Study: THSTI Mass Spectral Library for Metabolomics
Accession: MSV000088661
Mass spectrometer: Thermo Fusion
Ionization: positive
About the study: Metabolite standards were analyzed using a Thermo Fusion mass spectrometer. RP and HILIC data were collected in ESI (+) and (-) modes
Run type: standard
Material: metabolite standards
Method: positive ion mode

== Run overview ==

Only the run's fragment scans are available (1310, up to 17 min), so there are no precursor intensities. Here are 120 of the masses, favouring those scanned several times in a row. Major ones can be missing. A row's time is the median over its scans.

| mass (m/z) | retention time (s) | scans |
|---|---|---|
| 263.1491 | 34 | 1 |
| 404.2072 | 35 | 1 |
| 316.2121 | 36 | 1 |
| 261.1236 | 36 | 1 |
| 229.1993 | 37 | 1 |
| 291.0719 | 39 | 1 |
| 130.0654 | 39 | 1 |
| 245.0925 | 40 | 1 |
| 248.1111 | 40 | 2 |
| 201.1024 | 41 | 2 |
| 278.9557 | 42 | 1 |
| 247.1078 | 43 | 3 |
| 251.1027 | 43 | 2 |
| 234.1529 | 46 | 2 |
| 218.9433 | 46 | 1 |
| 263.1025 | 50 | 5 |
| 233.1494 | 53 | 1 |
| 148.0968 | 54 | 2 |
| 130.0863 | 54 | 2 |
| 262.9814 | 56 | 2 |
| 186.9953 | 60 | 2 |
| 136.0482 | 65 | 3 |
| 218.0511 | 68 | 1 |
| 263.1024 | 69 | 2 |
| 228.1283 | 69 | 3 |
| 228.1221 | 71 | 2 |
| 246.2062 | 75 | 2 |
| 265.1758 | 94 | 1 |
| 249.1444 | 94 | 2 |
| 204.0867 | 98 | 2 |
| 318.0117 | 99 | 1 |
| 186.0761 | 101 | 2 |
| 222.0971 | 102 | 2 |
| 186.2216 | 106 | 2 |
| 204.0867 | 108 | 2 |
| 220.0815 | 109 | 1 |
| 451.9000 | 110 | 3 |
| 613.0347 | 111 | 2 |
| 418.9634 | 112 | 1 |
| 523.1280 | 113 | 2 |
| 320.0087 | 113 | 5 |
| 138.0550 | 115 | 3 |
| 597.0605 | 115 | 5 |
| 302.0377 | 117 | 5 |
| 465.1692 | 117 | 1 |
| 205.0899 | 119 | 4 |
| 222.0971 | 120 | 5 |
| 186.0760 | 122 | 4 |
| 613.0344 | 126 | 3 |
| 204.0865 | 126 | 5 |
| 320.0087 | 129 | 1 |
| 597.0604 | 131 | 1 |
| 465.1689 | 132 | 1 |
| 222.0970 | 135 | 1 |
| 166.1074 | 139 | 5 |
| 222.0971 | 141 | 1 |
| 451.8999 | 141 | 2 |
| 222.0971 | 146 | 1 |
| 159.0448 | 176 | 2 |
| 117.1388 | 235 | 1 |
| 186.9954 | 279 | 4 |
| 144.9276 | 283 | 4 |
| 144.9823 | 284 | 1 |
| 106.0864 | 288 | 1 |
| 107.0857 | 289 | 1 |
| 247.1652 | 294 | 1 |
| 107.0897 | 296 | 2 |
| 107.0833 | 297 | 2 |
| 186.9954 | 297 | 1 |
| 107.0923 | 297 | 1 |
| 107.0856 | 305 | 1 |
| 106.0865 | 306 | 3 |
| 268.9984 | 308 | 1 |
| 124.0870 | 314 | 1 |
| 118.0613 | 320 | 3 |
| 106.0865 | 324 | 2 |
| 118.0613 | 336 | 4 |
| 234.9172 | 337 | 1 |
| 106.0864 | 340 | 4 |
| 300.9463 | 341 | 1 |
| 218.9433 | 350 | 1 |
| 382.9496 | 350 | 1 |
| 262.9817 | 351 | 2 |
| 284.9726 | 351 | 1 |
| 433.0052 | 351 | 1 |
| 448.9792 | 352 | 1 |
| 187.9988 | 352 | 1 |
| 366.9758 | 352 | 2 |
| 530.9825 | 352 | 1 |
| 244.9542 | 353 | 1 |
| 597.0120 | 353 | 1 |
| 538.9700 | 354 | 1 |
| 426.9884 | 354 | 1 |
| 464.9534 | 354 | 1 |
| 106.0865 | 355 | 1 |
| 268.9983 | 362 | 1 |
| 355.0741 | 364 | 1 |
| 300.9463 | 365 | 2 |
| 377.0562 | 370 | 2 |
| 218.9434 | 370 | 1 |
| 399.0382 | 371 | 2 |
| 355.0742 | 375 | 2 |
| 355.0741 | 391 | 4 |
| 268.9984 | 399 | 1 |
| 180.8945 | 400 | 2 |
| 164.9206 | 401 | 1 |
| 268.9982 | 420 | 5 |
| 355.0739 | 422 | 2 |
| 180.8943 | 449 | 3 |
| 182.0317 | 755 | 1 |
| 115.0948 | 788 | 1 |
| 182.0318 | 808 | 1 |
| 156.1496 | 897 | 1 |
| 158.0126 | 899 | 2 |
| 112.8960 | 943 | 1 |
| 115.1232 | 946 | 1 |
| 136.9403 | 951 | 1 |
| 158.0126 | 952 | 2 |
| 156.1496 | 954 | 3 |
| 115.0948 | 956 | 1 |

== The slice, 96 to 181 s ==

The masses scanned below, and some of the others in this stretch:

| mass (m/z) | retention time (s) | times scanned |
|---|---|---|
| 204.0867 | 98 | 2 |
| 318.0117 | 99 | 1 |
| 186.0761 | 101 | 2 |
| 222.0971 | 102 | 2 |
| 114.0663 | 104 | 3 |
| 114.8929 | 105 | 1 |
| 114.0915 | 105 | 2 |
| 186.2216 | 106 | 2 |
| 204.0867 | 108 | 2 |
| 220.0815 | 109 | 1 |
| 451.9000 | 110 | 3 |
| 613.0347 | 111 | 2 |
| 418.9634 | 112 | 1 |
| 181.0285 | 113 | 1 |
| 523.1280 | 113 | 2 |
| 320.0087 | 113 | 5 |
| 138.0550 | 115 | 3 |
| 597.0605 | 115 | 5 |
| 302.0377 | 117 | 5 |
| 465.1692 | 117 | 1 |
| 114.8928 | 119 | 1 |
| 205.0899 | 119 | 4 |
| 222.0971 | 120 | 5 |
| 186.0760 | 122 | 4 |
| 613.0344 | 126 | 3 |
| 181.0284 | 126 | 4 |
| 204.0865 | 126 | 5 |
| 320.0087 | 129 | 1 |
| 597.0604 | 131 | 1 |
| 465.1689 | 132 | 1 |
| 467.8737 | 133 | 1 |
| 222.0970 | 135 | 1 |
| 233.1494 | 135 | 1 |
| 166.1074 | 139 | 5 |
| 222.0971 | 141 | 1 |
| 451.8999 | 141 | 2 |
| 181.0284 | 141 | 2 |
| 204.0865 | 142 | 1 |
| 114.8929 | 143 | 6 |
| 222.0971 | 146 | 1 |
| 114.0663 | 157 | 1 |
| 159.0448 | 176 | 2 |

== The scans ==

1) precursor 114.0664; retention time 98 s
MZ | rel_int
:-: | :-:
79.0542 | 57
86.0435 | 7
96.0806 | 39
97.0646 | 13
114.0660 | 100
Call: Ion formula probably C4H8N3O+. This spectrum alone may not be enough to confirm it.

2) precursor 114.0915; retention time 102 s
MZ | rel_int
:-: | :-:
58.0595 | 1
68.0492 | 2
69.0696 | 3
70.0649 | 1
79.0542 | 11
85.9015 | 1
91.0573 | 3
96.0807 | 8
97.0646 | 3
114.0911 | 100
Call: Composition C6H12NO+; not identified further.
Peak assignments: 68.0492 = C4H6N+; 69.0696 = C5H9+; 70.0649 = C4H8N+; 79.0542 = C6H7+; 96.0807 = C6H10N+; 97.0646 = C6H9O+; 114.0911 = precursor

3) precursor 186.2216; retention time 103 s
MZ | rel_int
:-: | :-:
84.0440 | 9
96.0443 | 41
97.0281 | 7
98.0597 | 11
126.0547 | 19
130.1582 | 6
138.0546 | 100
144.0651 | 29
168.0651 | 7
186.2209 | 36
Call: Composition C12H28N+; not identified further. Some main peaks are unassigned, so the spectrum may be mixed.

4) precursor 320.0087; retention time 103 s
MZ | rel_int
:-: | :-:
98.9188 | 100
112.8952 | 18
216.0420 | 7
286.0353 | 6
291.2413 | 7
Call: Likely inorganic or metal-containing ion.

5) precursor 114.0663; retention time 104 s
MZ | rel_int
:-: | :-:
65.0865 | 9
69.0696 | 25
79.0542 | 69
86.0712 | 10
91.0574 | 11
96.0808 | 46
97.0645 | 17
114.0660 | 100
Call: Ion formula probably C4H8N3O+. This spectrum alone may not be enough to confirm it.

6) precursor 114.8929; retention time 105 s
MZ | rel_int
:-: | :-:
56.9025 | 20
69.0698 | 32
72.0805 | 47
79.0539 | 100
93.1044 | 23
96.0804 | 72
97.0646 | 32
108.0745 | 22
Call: Not annotated.

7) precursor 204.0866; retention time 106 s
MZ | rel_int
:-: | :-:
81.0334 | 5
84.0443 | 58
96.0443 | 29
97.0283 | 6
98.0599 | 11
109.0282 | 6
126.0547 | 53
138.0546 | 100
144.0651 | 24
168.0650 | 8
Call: [M+H-H2O]+, C8H15NO6, CC(=O)NC1C(O)OC(CO)C(O)C1O, N-acetylglucosamine [level 2] The isomer N-Acetyl-D-Mannosamine (CC(O)=NC(C=O)C(O)C(O)C(O)CO) fits about as well.
Peak assignments: 81.0334 = C5H5O+; 84.0443 = C4H6NO+; 96.0443 = C5H6NO+; 97.0283 = C5H5O2+; 98.0599 = C5H8NO+; 109.0282 = C6H5O2+; 126.0547 = C6H8NO2+; 138.0546 = C7H8NO2+; 144.0651 = C6H10NO3+; 168.0650 = C8H10NO3+

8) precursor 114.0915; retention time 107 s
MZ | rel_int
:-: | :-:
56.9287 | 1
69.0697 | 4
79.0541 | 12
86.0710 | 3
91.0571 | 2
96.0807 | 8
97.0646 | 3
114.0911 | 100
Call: Composition C6H12NO+; not identified further.
Peak assignments: 69.0697 = C5H9+; 79.0541 = C6H7+; 96.0807 = C6H10N+; 97.0646 = C6H9O+; 114.0911 = precursor

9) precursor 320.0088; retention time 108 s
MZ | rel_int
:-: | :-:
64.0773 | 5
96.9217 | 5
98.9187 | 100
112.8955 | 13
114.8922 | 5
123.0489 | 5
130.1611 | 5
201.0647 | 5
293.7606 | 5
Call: Likely inorganic or metal-containing ion.

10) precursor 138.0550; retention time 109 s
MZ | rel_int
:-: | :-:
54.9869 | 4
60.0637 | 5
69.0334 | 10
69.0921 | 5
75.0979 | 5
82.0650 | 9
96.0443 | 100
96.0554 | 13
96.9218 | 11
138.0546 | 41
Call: Composition C7H8NO2+; not identified further. This scan alone may not settle the call.
Peak assignments: 69.0334 = C4H5O+; 82.0650 = C5H8N+; 96.0443 = C5H6NO+; 138.0546 = precursor

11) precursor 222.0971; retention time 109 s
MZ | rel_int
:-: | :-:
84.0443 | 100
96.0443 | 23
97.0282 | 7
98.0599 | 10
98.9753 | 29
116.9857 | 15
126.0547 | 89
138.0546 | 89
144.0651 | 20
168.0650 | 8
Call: Putatively N-acetylglucosamine (C8H15NO6, [M+H]+): CC(=O)NC1C(O)OC(CO)C(O)C1O Ambiguous: N-Acetyl-D-Mannosamine (CC(O)=NC(C=O)C(O)C(O)C(O)CO) fits too. Class: Organic oxygen compounds / Organooxygen compounds.
Peak assignments: 84.0443 = C4H6NO+; 96.0443 = C5H6NO+; 97.0282 = C5H5O2+; 98.0599 = C5H8NO+; 126.0547 = C6H8NO2+; 138.0546 = C7H8NO2+; 144.0651 = C6H10NO3+; 168.0650 = C8H10NO3+

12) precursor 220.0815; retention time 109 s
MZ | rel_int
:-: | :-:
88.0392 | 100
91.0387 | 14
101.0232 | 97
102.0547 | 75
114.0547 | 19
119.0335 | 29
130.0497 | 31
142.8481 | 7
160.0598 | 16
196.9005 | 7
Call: Likely formula C8H13NO6 ([M+H]+, ion C8H14NO6+).
Peak assignments: 88.0392 = C3H6NO2+; 91.0387 = C3H7O3+; 101.0232 = C4H5O3+; 102.0547 = C4H8NO2+; 114.0547 = C5H8NO2+; 119.0335 = C4H7O4+; 130.0497 = C5H8NO3+; 160.0598 = C6H10NO4+
Possible structures for C8H13NO6 [M+H]+ (probability): 3-acetyloxy-2-(2-hydroxypropanoylamino)propanoic acid, CC(=O)OCC(NC(=O)C(C)O)C(=O)O 6%; O-succinyl-homoserine, NC(CCOC(=O)CCC(=O)O)C(=O)O 4%; something else 90%

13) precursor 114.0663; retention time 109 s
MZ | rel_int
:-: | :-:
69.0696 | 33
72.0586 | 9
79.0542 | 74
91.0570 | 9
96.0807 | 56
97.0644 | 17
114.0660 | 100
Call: Ion formula probably C4H8N3O+.

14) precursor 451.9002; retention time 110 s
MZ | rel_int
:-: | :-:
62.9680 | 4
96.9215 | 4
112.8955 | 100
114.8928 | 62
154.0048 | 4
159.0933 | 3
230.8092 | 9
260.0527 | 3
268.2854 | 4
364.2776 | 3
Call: Likely inorganic or metal-containing ion.

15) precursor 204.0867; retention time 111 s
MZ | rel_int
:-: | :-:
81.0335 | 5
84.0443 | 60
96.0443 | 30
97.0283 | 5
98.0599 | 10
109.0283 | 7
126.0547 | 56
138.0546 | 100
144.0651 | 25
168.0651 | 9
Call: C8H15NO6, seen as [M+H-H2O]+. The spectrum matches N-acetylglucosamine, CC(=O)NC1C(O)OC(CO)C(O)C1O (MSI level 2). Ambiguous: N-Acetyl-D-Mannosamine (CC(O)=NC(C=O)C(O)C(O)C(O)CO) fits too. Class: Organic oxygen compounds > Organooxygen compounds.
Peak assignments: 81.0335 = C5H5O+; 84.0443 = C4H6NO+; 96.0443 = C5H6NO+; 97.0283 = C5H5O2+; 98.0599 = C5H8NO+; 109.0283 = C6H5O2+; 126.0547 = C6H8NO2+; 138.0546 = C7H8NO2+; 144.0651 = C6H10NO3+; 168.0651 = C8H10NO3+

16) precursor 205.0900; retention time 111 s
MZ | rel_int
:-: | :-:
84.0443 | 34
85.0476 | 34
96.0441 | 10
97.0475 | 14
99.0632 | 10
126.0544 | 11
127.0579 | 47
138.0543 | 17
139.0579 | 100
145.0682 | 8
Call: Composition C8H14NO5+; not identified further. What was isolated is the M+1 isotope of that ion.

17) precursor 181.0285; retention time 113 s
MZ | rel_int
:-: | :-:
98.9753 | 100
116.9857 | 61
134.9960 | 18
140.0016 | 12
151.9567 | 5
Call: Reads as calcium adduct ion (CaC6H9N2O2+).

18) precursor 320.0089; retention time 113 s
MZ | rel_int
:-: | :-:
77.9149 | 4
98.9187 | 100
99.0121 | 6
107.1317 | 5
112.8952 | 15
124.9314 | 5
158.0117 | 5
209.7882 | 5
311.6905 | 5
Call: Likely inorganic or metal-containing ion.

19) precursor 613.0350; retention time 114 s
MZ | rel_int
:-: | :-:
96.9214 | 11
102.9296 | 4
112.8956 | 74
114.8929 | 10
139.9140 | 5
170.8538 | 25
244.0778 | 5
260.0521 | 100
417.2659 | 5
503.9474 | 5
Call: Likely inorganic or metal-containing ion.

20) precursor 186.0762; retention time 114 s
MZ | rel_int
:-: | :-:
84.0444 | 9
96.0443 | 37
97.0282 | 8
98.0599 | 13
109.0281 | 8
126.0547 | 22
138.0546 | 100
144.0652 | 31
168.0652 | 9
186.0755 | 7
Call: Appears at about the same time as scan 11, and together they fit one molecule, C8H15NO6, as [M+H]+ there and [M+H-2H2O]+ here. That would make the ion C8H12NO4+.
Peak assignments: 84.0444 = C4H6NO+; 96.0443 = C5H6NO+; 97.0282 = C5H5O2+; 98.0599 = C5H8NO+; 109.0281 = C6H5O2+; 126.0547 = C6H8NO2+; 138.0546 = C7H8NO2+; 144.0652 = C6H10NO3+; 168.0652 = C8H10NO3+; 186.0755 = precursor

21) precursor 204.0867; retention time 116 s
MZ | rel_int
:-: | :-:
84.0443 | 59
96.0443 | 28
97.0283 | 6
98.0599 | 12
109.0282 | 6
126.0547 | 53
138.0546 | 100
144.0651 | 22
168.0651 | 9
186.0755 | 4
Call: [M+H-H2O]+, C8H15NO6, C1(O)C(CO)OC(O)C(NC(C)=O)C1O, N-acetylglucosamine [level 2] The isomer N-Acetyl-D-Mannosamine (CC(O)=NC(C=O)C(O)C(O)C(O)CO) fits about as well. Compound class: Organic oxygen compounds / Organooxygen compounds.
Peak assignments: 84.0443 = C4H6NO+; 96.0443 = C5H6NO+; 97.0283 = C5H5O2+; 98.0599 = C5H8NO+; 109.0282 = C6H5O2+; 126.0547 = C6H8NO2+; 138.0546 = C7H8NO2+; 144.0651 = C6H10NO3+; 168.0651 = C8H10NO3+; 186.0755 = C8H12NO4+

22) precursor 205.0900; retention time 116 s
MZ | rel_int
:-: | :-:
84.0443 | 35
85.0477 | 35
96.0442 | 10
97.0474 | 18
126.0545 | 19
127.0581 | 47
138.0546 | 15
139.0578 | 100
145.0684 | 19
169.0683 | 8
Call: Composition C8H14NO5+; not identified further. What was isolated is the M+1 isotope of that ion.

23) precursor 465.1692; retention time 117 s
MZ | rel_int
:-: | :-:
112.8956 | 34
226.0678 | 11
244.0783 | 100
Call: Appears at about the same time as scan 11, and the two masses fit one molecule, C8H15NO6, as [M+H]+ there and [2M+Na]+ here. [2M+Na]+ of C8H15NO6; a weak lead is N-acetylglucosamine, CC(=O)NC1C(O)OC(CO)C(O)C1O or something close to it. Class: Organooxygen compounds. Another ion of the same compound would help confirm this.
Peak assignments: 226.0678 = C8H13NNaO5+; 244.0783 = C8H15NNaO6+

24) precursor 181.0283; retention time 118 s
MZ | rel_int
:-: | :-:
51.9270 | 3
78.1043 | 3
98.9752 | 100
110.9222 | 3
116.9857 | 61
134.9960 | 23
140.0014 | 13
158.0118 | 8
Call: Reads as calcium adduct ion (CaC6H9N2O2+).

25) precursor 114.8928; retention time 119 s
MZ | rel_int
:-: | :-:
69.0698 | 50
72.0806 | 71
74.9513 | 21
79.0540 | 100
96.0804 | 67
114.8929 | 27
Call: No confident match or formula.

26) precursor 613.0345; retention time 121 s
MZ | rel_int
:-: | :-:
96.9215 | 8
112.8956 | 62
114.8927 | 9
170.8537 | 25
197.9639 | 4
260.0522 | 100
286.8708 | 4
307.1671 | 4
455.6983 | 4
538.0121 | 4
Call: Likely inorganic or metal-containing ion.

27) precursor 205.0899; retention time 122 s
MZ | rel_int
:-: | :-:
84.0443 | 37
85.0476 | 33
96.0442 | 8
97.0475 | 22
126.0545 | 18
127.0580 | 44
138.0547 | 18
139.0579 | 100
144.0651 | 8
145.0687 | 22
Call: Composition C8H14NO5+; not identified further. What was isolated is the M+1 isotope of that ion.

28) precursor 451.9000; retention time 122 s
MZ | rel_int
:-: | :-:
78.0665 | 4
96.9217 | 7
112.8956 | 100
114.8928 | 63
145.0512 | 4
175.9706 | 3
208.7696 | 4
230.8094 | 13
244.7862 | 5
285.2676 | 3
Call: Likely inorganic or metal-containing ion.

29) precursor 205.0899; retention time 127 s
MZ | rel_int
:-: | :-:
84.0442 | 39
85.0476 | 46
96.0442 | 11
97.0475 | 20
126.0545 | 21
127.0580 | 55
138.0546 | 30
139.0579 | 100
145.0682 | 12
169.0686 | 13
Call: Composition C8H14NO5+; not identified further. What was isolated is the M+1 isotope of that ion.

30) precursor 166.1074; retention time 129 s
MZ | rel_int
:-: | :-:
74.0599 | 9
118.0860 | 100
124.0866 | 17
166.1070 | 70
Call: Likely formula C6H15NO4 ([M+H]+, ion C6H16NO4+).
Peak assignments: 74.0599 = C3H8NO+; 118.0860 = C5H12NO2+; 166.1070 = precursor
Possible structures for C6H15NO4 [M+H]+ (probability): 2-hydroxy-N,N-bis(2-hydroxyethyl)ethanamine oxide, [O-][N+](CCO)(CCO)CCO 20%; OCCN(CCO)COCO (in silico) 3%; something else 77%

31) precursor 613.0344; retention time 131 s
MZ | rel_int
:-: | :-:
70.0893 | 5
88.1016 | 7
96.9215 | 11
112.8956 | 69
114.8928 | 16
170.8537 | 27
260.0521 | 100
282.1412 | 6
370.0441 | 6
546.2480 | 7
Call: Likely inorganic or metal-containing ion.

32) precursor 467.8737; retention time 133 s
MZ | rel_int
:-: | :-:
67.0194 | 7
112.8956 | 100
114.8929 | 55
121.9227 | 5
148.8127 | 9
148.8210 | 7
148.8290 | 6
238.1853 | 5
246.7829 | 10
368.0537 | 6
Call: Likely inorganic or metal-containing ion.

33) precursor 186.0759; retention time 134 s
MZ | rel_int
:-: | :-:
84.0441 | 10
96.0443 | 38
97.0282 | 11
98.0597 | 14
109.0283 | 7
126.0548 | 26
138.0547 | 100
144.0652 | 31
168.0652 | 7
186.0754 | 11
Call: This mass peaks at the same time as that of scan 11, and the two masses fit one molecule, C8H15NO6, as [M+H]+ there and [M+H-2H2O]+ here. The ion is then C8H12NO4+.
Peak assignments: 84.0441 = C4H6NO+; 96.0443 = C5H6NO+; 97.0282 = C5H5O2+; 98.0597 = C5H8NO+; 109.0283 = C6H5O2+; 126.0548 = C6H8NO2+; 138.0547 = C7H8NO2+; 144.0652 = C6H10NO3+; 168.0652 = C8H10NO3+; 186.0754 = precursor

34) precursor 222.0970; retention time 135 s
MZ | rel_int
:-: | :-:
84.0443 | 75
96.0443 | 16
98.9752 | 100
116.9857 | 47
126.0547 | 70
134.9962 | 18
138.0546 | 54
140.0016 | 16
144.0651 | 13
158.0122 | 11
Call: Composition C8H16NO6+; not identified further. Class: Organooxygen compounds.
Peak assignments: 84.0443 = C4H6NO+; 96.0443 = C5H6NO+; 126.0547 = C6H8NO2+; 138.0546 = C7H8NO2+; 144.0651 = C6H10NO3+

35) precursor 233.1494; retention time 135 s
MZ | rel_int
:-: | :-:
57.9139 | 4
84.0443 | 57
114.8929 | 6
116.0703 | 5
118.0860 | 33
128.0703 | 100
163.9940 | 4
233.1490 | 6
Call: Ion formula probably C10H21N2O4+.
Peak assignments: 84.0443 = C4H6NO+; 116.0703 = C5H10NO2+; 118.0860 = C5H12NO2+; 128.0703 = C6H10NO2+; 233.1490 = precursor

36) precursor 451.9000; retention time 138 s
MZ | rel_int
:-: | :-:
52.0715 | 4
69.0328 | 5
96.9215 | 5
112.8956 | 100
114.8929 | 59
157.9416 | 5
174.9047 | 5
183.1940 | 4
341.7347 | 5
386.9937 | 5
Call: Likely inorganic or metal-containing ion.

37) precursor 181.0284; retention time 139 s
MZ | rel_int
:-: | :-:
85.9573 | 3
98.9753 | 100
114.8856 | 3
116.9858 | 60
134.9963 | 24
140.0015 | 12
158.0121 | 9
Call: Reads as calcium adduct ion (CaC6H9N2O2+).

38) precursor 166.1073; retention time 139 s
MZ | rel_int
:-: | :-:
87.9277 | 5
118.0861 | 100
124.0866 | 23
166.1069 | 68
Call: Likely formula C6H15NO4 ([M+H]+, ion C6H16NO4+).
Peak assignments: 118.0861 = C5H12NO2+; 166.1069 = precursor

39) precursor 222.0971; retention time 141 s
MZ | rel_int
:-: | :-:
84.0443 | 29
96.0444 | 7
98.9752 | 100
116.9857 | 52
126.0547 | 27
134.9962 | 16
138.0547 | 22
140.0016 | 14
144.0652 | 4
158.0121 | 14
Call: Composition C8H16NO6+; not identified further. Some main peaks are unassigned, so the spectrum may be mixed.

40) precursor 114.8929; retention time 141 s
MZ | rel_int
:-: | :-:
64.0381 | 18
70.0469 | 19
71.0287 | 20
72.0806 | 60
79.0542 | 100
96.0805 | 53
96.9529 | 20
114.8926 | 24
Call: Not annotated.

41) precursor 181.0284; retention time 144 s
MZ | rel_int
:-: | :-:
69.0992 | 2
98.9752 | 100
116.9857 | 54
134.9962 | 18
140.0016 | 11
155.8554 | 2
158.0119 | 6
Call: Reads as calcium adduct ion (CaC6H9N2O2+).

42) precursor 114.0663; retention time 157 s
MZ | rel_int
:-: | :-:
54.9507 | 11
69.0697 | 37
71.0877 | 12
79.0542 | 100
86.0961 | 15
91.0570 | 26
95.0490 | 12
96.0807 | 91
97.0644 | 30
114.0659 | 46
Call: Ion formula probably C4H8N3O+.

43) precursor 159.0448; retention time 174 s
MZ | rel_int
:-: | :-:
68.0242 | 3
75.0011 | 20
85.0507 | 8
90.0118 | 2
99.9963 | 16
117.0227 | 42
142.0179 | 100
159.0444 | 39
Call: Likely formula C3H6N6S ([M+H]+, ion C3H7N6S+).
Possible structures for C3H6N6S [M+H]+ (probability): 2-(5-amino-1,3,4-thiadiazol-2-yl)guanidine, NC(N)=Nc1nnc(N)s1 12%; 2-amino-6-hydrazinyl-1H-1,3,5-triazine-4-thione, NNc1nc(=S)nc(N)[nH]1 4%; NC(N)=Nc1nc(N)ns1 (in silico) 3%; something else 81%

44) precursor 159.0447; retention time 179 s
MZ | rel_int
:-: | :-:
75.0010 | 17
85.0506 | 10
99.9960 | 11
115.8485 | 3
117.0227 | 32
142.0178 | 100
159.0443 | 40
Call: Likely formula C3H6N6S ([M+H]+, ion C3H7N6S+).
Possible structures for C3H6N6S [M+H]+ (probability): 2-(5-amino-1,3,4-thiadiazol-2-yl)guanidine, NC(N)=Nc1nnc(N)s1 12%; 2-amino-6-hydrazinyl-1H-1,3,5-triazine-4-thione, NNc1nc(=S)nc(N)[nH]1 4%; NC(N)=Nc1nc(N)ns1 (in silico) 3%; something else 81%

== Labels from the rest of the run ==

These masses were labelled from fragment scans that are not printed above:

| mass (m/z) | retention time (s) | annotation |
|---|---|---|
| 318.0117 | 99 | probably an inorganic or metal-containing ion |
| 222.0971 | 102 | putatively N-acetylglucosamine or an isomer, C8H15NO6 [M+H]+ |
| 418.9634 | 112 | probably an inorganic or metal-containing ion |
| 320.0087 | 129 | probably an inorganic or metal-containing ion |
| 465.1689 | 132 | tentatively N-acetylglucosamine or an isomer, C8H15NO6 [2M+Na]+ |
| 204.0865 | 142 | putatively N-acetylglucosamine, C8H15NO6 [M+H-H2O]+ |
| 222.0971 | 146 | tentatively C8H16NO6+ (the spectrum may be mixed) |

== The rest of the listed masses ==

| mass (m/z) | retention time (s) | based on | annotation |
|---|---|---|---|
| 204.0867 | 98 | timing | probably [M+H-H2O]+ of the molecule that gives 222.0971 (putatively N-acetylglucosamine or an isomer) |
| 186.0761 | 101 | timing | probably [M+H-2H2O]+ of the molecule that gives 222.0971 (putatively N-acetylglucosamine or an isomer) |
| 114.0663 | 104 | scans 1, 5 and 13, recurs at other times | tentatively C4H8N3O+ (perhaps background, or a peak's tail) |
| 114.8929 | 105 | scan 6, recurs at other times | unlabelled (perhaps background, or a peak's tail) |
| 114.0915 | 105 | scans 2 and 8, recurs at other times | C6H12NO+ (perhaps background, or a peak's tail) |
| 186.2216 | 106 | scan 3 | probably C12H28N+ (the spectrum may be mixed) |
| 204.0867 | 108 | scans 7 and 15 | putatively N-acetylglucosamine or an isomer, C8H15NO6 [M+H-H2O]+ |
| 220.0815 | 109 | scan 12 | probably C8H13NO6 [M+H]+ |
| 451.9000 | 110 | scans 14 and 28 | probably an inorganic or metal-containing ion |
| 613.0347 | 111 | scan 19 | probably an inorganic or metal-containing ion |
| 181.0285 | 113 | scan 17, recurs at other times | probably a calcium adduct ion (perhaps background, or a peak's tail) |
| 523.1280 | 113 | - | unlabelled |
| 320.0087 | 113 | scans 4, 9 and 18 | probably an inorganic or metal-containing ion |
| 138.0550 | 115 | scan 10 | probably C7H8NO2+ |
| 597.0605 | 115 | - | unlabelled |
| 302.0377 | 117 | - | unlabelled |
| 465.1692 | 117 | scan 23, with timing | probably [2M+Na]+ of the molecule that gives 222.0971 (putatively N-acetylglucosamine or an isomer) |
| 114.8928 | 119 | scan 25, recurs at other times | unlabelled (perhaps background, or a peak's tail) |
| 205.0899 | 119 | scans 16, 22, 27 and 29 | perhaps an isotope peak of C8H14NO5+ |
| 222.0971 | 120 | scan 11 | putatively N-acetylglucosamine or an isomer, C8H15NO6 [M+H]+ |
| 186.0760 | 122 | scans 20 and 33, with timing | probably [M+H-2H2O]+ of the molecule that gives 222.0971 (putatively N-acetylglucosamine or an isomer) |
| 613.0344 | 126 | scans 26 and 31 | probably an inorganic or metal-containing ion |
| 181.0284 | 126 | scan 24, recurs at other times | probably a calcium adduct ion (perhaps background, or a peak's tail) |
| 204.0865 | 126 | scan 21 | putatively N-acetylglucosamine or an isomer, C8H15NO6 [M+H-H2O]+ |
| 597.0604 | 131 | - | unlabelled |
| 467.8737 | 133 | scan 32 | probably an inorganic or metal-containing ion |
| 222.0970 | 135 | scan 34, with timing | probably [M+H]+ of the molecule that gives 465.1689 (tentatively N-acetylglucosamine or an isomer) |
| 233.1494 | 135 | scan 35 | tentatively C10H21N2O4+ |
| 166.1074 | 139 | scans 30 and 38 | probably C6H15NO4 [M+H]+ |
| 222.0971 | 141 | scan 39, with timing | probably [M+H]+ of the molecule that gives 204.0865 (putatively N-acetylglucosamine) |
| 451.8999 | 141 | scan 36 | probably an inorganic or metal-containing ion |
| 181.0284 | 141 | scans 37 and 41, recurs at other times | probably a calcium adduct ion (perhaps background, or a peak's tail) |
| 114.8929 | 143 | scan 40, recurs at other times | unlabelled (perhaps background, or a peak's tail) |
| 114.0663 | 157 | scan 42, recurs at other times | tentatively C4H8N3O+ (perhaps background, or a peak's tail) |
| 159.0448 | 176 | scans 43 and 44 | probably C3H6N6S [M+H]+ |

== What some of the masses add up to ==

- At 102 s, 3 masses probably come from one molecule, putatively N-acetylglucosamine or an isomer (C8H15NO6): 222.0971 [M+H]+, 204.0867 [M+H-H2O]+ and 186.0761 [M+H-2H2O]+.
- At 120 s, 3 masses probably come from one molecule, putatively N-acetylglucosamine or an isomer (C8H15NO6): 222.0971 [M+H]+, 186.0760 [M+H-2H2O]+ and 465.1692 [2M+Na]+.
- At 132 s, 2 masses probably come from one molecule, tentatively N-acetylglucosamine or an isomer (C8H15NO6): 465.1689 [2M+Na]+ and 222.0970 [M+H]+.
- At 142 s, 2 masses probably come from one molecule, putatively N-acetylglucosamine (C8H15NO6): 204.0865 [M+H-H2O]+ and 222.0971 [M+H]+.